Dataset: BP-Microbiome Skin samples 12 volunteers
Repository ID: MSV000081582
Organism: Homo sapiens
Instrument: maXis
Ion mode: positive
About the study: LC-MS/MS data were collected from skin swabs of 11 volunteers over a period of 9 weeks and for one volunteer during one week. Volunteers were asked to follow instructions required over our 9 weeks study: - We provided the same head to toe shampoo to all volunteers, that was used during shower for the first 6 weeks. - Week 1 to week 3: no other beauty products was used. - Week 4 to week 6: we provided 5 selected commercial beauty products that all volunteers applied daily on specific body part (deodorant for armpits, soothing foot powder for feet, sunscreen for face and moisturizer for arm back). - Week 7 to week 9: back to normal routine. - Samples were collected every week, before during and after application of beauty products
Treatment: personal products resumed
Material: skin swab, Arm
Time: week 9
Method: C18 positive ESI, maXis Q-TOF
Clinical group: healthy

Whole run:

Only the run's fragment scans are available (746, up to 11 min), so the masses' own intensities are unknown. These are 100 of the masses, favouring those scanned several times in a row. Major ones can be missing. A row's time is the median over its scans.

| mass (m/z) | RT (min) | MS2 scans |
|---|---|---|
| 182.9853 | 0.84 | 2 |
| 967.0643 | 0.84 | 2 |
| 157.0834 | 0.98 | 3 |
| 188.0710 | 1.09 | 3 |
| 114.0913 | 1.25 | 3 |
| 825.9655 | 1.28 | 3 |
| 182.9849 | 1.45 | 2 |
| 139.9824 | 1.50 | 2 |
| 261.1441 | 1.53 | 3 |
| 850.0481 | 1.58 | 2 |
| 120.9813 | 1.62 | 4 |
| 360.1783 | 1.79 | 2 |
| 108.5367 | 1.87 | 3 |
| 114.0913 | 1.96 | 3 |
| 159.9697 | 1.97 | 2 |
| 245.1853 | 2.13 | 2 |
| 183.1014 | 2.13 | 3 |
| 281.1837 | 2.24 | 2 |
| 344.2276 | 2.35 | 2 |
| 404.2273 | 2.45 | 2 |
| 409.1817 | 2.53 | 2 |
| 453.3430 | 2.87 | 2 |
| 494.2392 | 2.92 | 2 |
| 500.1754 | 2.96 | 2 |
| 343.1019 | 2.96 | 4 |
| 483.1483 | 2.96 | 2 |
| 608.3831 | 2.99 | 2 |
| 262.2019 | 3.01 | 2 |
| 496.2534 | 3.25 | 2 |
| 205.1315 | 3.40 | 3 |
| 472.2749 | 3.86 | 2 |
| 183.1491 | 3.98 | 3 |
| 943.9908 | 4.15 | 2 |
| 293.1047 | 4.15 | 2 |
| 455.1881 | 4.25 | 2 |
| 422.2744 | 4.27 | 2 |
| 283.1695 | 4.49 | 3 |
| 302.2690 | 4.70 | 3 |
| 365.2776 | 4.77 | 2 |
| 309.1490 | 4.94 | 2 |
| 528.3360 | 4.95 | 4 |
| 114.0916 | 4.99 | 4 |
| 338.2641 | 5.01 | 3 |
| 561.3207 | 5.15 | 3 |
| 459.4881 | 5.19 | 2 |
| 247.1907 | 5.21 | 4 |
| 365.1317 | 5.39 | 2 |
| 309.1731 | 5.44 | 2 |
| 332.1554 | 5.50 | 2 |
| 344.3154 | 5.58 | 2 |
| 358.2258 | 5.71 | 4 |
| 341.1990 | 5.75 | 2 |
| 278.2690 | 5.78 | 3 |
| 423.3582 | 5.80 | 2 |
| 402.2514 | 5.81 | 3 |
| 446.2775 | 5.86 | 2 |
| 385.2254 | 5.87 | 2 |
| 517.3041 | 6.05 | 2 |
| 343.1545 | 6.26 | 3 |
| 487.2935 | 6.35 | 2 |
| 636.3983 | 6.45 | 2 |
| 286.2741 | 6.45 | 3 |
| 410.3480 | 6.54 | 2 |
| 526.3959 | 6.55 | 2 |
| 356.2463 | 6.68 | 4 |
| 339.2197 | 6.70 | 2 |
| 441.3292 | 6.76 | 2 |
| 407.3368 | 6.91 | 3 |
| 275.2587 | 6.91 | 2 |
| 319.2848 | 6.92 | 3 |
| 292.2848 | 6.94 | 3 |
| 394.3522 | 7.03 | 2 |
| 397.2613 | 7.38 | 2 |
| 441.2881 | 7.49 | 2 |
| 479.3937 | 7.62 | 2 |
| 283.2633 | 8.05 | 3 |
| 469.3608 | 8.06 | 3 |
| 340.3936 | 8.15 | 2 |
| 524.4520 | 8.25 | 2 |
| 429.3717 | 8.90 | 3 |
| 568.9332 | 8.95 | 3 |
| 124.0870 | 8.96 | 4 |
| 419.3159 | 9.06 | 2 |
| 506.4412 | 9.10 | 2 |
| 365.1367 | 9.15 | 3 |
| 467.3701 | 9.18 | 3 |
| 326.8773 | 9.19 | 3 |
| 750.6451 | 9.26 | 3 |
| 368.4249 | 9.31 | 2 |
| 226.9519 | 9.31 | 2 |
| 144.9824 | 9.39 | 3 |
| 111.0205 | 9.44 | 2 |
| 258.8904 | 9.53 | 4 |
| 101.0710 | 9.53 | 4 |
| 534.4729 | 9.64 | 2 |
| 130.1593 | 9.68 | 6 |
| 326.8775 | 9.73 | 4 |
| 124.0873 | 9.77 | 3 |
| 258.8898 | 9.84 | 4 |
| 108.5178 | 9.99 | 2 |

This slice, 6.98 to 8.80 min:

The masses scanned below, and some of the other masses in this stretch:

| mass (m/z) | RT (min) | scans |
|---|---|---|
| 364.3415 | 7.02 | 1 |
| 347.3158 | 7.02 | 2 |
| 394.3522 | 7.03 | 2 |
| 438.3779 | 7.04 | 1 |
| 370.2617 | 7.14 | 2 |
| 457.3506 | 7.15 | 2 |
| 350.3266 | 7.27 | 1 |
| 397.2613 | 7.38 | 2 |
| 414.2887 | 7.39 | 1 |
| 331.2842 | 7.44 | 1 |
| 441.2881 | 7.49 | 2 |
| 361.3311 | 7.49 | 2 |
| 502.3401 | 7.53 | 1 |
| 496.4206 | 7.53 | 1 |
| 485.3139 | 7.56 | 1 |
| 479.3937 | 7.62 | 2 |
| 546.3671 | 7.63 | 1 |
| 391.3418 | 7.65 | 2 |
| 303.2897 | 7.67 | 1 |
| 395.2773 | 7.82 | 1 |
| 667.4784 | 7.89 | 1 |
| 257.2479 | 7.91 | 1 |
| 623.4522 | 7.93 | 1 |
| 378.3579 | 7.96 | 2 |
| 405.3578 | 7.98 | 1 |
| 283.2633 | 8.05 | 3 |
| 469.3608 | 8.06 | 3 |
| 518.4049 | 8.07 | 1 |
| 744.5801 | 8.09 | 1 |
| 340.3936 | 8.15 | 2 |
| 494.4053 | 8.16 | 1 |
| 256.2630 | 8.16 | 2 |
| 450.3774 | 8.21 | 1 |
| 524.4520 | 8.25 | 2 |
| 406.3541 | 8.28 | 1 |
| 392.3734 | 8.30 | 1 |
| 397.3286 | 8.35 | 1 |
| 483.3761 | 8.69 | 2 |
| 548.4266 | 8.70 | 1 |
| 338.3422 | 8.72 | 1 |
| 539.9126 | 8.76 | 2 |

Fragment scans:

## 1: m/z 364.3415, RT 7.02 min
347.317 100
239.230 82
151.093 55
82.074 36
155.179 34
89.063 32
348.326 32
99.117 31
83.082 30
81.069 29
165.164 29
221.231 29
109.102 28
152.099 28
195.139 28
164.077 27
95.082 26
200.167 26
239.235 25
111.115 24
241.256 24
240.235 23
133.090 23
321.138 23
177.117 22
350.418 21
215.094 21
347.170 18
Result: Ion formula probably C20H46NO4+. The call may need more than this one scan. Much of the strong signal is not assigned to this ion.

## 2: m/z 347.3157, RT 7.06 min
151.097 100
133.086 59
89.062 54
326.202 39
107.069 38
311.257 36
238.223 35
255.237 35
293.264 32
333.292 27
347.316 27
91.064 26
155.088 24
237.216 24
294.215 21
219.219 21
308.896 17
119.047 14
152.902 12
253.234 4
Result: Ion formula probably C20H43O4+. Much of the strong signal is not assigned to this ion.

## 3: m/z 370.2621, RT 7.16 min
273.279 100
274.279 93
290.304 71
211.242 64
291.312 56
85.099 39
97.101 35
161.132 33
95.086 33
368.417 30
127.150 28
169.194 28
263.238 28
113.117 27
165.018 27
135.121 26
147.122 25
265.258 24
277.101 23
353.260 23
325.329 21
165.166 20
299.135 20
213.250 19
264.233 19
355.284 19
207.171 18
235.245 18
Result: Ion formula probably C20H36NO5+. The call may need more than this one scan. Much of the strong signal is not assigned to this ion.

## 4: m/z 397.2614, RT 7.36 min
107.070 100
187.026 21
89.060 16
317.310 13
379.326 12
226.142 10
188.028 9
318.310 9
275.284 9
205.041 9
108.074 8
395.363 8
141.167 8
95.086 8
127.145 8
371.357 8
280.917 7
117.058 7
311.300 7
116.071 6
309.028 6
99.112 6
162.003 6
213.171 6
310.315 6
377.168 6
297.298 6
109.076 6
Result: Fragments with one fitting formula: 116.071 C5H10NO2+, 109.076 C6H9N2+, 107.070 C4H11O3+, 95.086 C7H11+, 89.060 C4H9O2+. Formula: undetermined. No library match.

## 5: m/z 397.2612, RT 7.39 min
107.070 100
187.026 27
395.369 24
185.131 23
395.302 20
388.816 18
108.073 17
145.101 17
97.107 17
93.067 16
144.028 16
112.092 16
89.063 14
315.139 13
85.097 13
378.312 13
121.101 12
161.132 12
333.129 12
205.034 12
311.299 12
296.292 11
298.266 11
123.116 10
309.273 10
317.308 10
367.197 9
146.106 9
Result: Fragments with one fitting formula: 145.101 C11H13+, 121.101 C9H13+, 107.070 C4H11O3+. Formula: undetermined. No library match.

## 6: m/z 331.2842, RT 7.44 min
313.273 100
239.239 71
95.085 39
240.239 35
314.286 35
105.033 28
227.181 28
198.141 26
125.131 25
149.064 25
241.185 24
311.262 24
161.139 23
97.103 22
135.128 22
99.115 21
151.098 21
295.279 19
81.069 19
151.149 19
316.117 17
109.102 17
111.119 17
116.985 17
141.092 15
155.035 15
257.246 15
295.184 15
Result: Composition C19H39O4+; not identified further. Much of the strong signal is not assigned to this ion.

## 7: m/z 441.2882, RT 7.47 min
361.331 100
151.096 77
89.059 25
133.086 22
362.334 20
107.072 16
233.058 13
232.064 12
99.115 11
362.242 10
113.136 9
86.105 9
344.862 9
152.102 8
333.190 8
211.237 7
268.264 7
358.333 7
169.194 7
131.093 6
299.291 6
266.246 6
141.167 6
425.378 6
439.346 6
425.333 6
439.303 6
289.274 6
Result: Likely 2-[2-(2-pentadecoxyethoxy)ethoxy]ethyl hydrogen sulfate, CCCCCCCCCCCCCCCOCCOCCOCCOS(=O)(=O)O or a close isomer (C21H44O7S, [M+H]+). Confidence 0.71.
Assigned peaks: 361.331 = C21H45O4+ (SO3 lost); 289.274 = C17H37O3+ (C4H8O4S lost); 169.194 = C12H25+; 151.096 = C6H15O4+; 133.086 = C6H13O3+; 89.059 = C4H9O2+

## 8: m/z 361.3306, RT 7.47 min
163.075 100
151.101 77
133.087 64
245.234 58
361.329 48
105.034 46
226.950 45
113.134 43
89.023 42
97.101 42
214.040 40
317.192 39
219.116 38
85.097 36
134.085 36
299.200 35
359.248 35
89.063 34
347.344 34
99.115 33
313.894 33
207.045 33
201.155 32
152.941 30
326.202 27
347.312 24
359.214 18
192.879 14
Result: Ion formula probably C21H45O4+. The call may need more than this one scan. Much of the strong signal is not assigned to this ion.

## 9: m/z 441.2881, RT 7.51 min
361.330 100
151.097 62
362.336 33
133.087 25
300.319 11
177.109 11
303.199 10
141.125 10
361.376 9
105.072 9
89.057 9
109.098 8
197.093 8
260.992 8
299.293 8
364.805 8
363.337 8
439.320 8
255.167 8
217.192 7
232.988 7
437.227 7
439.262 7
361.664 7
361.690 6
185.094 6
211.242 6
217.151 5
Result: Likely 2-[2-(2-pentadecoxyethoxy)ethoxy]ethyl hydrogen sulfate, CCCCCCCCCCCCCCCOCCOCCOCCOS(=O)(=O)O or a close isomer (C21H44O7S, [M+H]+). Confidence 0.71.
Assigned peaks: 361.330 = C21H45O4+ (SO3 lost); 299.293 = C19H39O2+ (C2H6O5S lost); 211.242 = C15H31+; 151.097 = C6H15O4+; 133.087 = C6H13O3+; 105.072 = C5H13S+

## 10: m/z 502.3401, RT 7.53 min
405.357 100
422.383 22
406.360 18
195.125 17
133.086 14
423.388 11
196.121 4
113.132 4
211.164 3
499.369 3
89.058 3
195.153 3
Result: [M+NH4]+ of C23H48O8S; a weak lead is CCCCCCCCCCCCCCCOCCOCCOCCOCCOS(=O)(=O)O or something close to it. Confidence 0.51.
Assigned peaks: 405.357 = C23H49O5+ (H3NO3S lost); 133.086 = C6H13O3+

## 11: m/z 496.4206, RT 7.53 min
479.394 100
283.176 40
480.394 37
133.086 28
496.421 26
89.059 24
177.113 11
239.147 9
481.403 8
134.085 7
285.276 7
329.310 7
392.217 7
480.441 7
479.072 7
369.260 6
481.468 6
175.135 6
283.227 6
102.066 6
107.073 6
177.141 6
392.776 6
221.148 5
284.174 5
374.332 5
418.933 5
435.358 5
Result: [M+NH4]+ of C26H54O7; a weak lead is 3,6,9,12,15,18-Hexaoxadotriacontan-1-ol, CCCCCCCCCCCCCCOCCOCCOCCOCCOCCOCCO or something close to it. Confidence 0.62.
Assigned peaks: 496.421 = C26H58NO7+ (precursor); 479.394 = C26H55O7+ (NH3 lost); 283.176 = C12H27O7+; 239.147 = C10H23O6+

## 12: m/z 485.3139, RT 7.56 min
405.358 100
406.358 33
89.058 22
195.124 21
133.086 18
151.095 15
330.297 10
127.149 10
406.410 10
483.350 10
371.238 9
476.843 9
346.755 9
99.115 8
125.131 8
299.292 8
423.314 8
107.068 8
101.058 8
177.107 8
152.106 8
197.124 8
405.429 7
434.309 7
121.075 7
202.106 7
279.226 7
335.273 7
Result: Comes out with scan 10, and together they fit one molecule, C23H48O8S, as [M+NH4]+ there and [M+H]+ here. Without that clue: Precursor loses SO3 to 405.358. Fragments with one fitting formula: 127.149 C9H19+, 125.131 C9H17+, 89.058 C4H9O2+. Formula: undetermined. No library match.

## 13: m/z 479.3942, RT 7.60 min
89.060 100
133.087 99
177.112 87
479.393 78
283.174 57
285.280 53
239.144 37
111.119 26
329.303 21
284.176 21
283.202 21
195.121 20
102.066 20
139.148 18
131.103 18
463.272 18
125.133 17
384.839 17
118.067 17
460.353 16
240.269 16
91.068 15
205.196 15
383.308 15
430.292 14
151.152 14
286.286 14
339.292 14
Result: Comes out with scan 11, and the two masses fit one molecule, C26H54O7, as [M+NH4]+ there and [M+H]+ here. That would make the ion C26H55O7+.
Candidates for C26H54O7 [M+H]+, with the chance of each: 3,6,9,12,15,18-Hexaoxadotriacontan-1-ol, CCCCCCCCCCCCCCOCCOCCOCCOCCOCCOCCO, p=0.38; CCCCCCCCCCCCCCC(O)COCCOCCOCCOCCOCCO, p=0.08; CCCCCCCCCCOCCOCCOCCOCCOCCOCCCCCCO, p=0.08; other, p=0.46
Assigned peaks: 479.393 = C26H55O7+ (precursor); 329.303 = C20H41O3+ (C6H14O4 lost); 285.280 = C18H37O2+ (C8H18O5 lost); 283.174 = C12H27O7+ (C14H28 lost); 205.196 = C15H25+; 195.121 = C8H19O5+; 139.148 = C10H19+; 125.133 = C9H17+

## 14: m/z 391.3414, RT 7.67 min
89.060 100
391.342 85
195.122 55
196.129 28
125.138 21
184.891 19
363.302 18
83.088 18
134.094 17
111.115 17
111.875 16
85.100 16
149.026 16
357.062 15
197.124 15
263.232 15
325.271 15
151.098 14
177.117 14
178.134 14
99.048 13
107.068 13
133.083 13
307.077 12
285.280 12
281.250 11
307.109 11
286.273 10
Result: Ion formula probably C22H47O5+.

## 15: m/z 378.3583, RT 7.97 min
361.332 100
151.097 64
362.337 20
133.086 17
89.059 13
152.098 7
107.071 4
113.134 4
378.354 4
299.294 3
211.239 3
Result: [M+NH4]+ of C21H44O4; a weak lead is 2-[2-(2-pentadecoxyethoxy)ethoxy]ethanol, CCCCCCCCCCCCCCCOCCOCCOCCO or something close to it. Confidence 0.60.
Assigned peaks: 378.354 = C21H48NO4+ (precursor); 361.332 = C21H45O4+ (NH3 lost); 151.097 = C6H15O4+; 107.071 = C4H11O3+

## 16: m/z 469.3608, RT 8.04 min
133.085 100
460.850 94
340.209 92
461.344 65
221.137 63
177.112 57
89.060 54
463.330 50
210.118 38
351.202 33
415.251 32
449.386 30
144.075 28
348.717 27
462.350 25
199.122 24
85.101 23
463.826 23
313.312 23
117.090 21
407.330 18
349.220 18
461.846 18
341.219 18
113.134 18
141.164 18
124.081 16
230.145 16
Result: Fragments with one fitting formula: 141.164 C10H21+, 89.060 C4H9O2+, 85.101 C6H13+. Formula: undetermined. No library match.

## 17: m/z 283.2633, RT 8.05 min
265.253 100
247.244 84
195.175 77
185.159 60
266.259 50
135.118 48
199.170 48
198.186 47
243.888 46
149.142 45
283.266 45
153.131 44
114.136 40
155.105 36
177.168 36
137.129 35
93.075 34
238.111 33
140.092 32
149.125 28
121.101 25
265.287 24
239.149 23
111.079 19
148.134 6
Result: Likely formula C18H34O2 ([M+H]+, ion C18H35O2+). Much of the strong signal is not assigned to this ion.

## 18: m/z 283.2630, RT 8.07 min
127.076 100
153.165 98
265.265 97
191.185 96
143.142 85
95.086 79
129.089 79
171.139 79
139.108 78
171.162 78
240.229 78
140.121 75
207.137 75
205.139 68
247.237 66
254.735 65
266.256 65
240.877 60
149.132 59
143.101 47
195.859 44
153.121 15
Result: Fragments with one fitting formula: 153.165 C11H21+, 95.086 C7H11+. Formula: undetermined. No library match.

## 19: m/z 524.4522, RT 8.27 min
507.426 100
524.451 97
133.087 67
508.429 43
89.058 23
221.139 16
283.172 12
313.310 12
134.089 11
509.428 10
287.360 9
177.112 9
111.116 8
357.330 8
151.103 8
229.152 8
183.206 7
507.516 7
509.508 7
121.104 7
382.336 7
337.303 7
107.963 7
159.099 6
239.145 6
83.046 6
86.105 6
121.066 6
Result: [M+NH4]+ of C28H58O7; a weak lead is CCCCCCCCCCCCCCCCOCCOCCOCCOCCOCCOCCO or something close to it. Confidence 0.51.
Assigned peaks: 524.451 = C28H62NO7+ (precursor); 507.426 = C28H59O7+ (NH3 lost); 283.172 = C12H27O7+; 111.116 = C8H15+

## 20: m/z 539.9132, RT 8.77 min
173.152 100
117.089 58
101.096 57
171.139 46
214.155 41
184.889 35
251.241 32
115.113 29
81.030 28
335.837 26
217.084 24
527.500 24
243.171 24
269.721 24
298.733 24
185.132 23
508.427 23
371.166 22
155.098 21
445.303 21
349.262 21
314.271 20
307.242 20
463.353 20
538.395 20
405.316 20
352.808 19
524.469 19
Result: Fragments with one fitting formula: 171.139 C10H19O2+, 115.113 C7H15O+. Formula: undetermined. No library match.

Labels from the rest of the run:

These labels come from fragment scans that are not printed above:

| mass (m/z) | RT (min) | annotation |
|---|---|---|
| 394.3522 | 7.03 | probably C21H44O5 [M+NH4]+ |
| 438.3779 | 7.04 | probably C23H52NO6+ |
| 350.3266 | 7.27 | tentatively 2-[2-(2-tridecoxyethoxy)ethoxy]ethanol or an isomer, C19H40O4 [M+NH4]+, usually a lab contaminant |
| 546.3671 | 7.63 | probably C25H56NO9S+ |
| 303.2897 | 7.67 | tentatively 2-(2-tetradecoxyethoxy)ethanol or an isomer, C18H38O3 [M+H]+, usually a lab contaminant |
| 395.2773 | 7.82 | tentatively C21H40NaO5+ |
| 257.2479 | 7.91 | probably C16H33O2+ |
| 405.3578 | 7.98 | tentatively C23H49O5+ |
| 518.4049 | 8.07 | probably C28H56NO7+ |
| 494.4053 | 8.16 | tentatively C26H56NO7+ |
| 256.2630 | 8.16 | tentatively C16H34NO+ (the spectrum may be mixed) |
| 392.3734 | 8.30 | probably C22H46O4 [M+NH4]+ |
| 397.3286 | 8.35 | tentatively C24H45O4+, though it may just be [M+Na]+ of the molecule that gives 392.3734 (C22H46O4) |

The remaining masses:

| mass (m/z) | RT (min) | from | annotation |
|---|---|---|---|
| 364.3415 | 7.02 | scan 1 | tentatively C20H46NO4+ (the spectrum may be mixed) |
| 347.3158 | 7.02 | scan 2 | tentatively C20H43O4+ (the spectrum may be mixed) |
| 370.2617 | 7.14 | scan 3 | tentatively C20H36NO5+ (the spectrum may be mixed) |
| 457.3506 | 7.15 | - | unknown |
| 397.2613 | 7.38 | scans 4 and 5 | unknown |
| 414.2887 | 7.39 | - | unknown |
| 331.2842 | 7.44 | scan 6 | probably C19H39O4+ (the spectrum may be mixed) |
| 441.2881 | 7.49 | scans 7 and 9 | likely 2-[2-(2-pentadecoxyethoxy)ethoxy]ethyl hydrogen sulfate or an isomer, C21H44O7S [M+H]+, usually a lab contaminant |
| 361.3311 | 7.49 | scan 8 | tentatively C21H45O4+ (the spectrum may be mixed) |
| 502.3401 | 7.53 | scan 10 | tentatively CCCCCCCCCCCCCCCOCCOCCOCCOCCOS(=O)(=O)O or an isomer, C23H48O8S [M+NH4]+, usually a lab contaminant |
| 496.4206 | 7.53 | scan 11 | tentatively 3,6,9,12,15,18-Hexaoxadotriacontan-1-ol or an isomer, C26H54O7 [M+NH4]+, usually a lab contaminant |
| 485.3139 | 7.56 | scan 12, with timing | probably [M+H]+ of the molecule that gives 502.3401 (tentatively CCCCCCCCCCCCCCCOCCOCCOCCOCCOS(=O)(=O)O or an isomer), usually a lab contaminant |
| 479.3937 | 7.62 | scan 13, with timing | probably [M+H]+ of the molecule that gives 496.4206 (tentatively 3,6,9,12,15,18-Hexaoxadotriacontan-1-ol or an isomer), usually a lab contaminant |
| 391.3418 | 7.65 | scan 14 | tentatively C22H47O5+ |
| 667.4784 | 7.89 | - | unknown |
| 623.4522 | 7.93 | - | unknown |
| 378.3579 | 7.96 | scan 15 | tentatively 2-[2-(2-pentadecoxyethoxy)ethoxy]ethanol or an isomer, C21H44O4 [M+NH4]+, usually a lab contaminant |
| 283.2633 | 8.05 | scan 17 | probably C18H34O2 [M+H]+ (the spectrum may be mixed) |
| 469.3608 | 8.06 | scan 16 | unknown |
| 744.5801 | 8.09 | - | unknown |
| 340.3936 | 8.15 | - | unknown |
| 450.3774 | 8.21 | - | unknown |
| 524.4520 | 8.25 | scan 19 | tentatively CCCCCCCCCCCCCCCCOCCOCCOCCOCCOCCOCCO or an isomer, C28H58O7 [M+NH4]+, usually a lab contaminant |
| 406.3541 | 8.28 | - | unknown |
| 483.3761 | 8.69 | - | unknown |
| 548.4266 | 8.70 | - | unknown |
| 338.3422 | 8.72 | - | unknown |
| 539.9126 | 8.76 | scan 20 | unknown |

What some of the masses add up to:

- At 7.53 min, 2 masses probably come from one molecule, tentatively CCCCCCCCCCCCCCCOCCOCCOCCOCCOS(=O)(=O)O or an isomer (C23H48O8S), usually a lab contaminant: 502.3401 [M+NH4]+ and 485.3139 [M+H]+.
- At 7.53 min, 2 masses probably come from one molecule, tentatively 3,6,9,12,15,18-Hexaoxadotriacontan-1-ol or an isomer (C26H54O7), usually a lab contaminant: 496.4206 [M+NH4]+ and 479.3937 [M+H]+.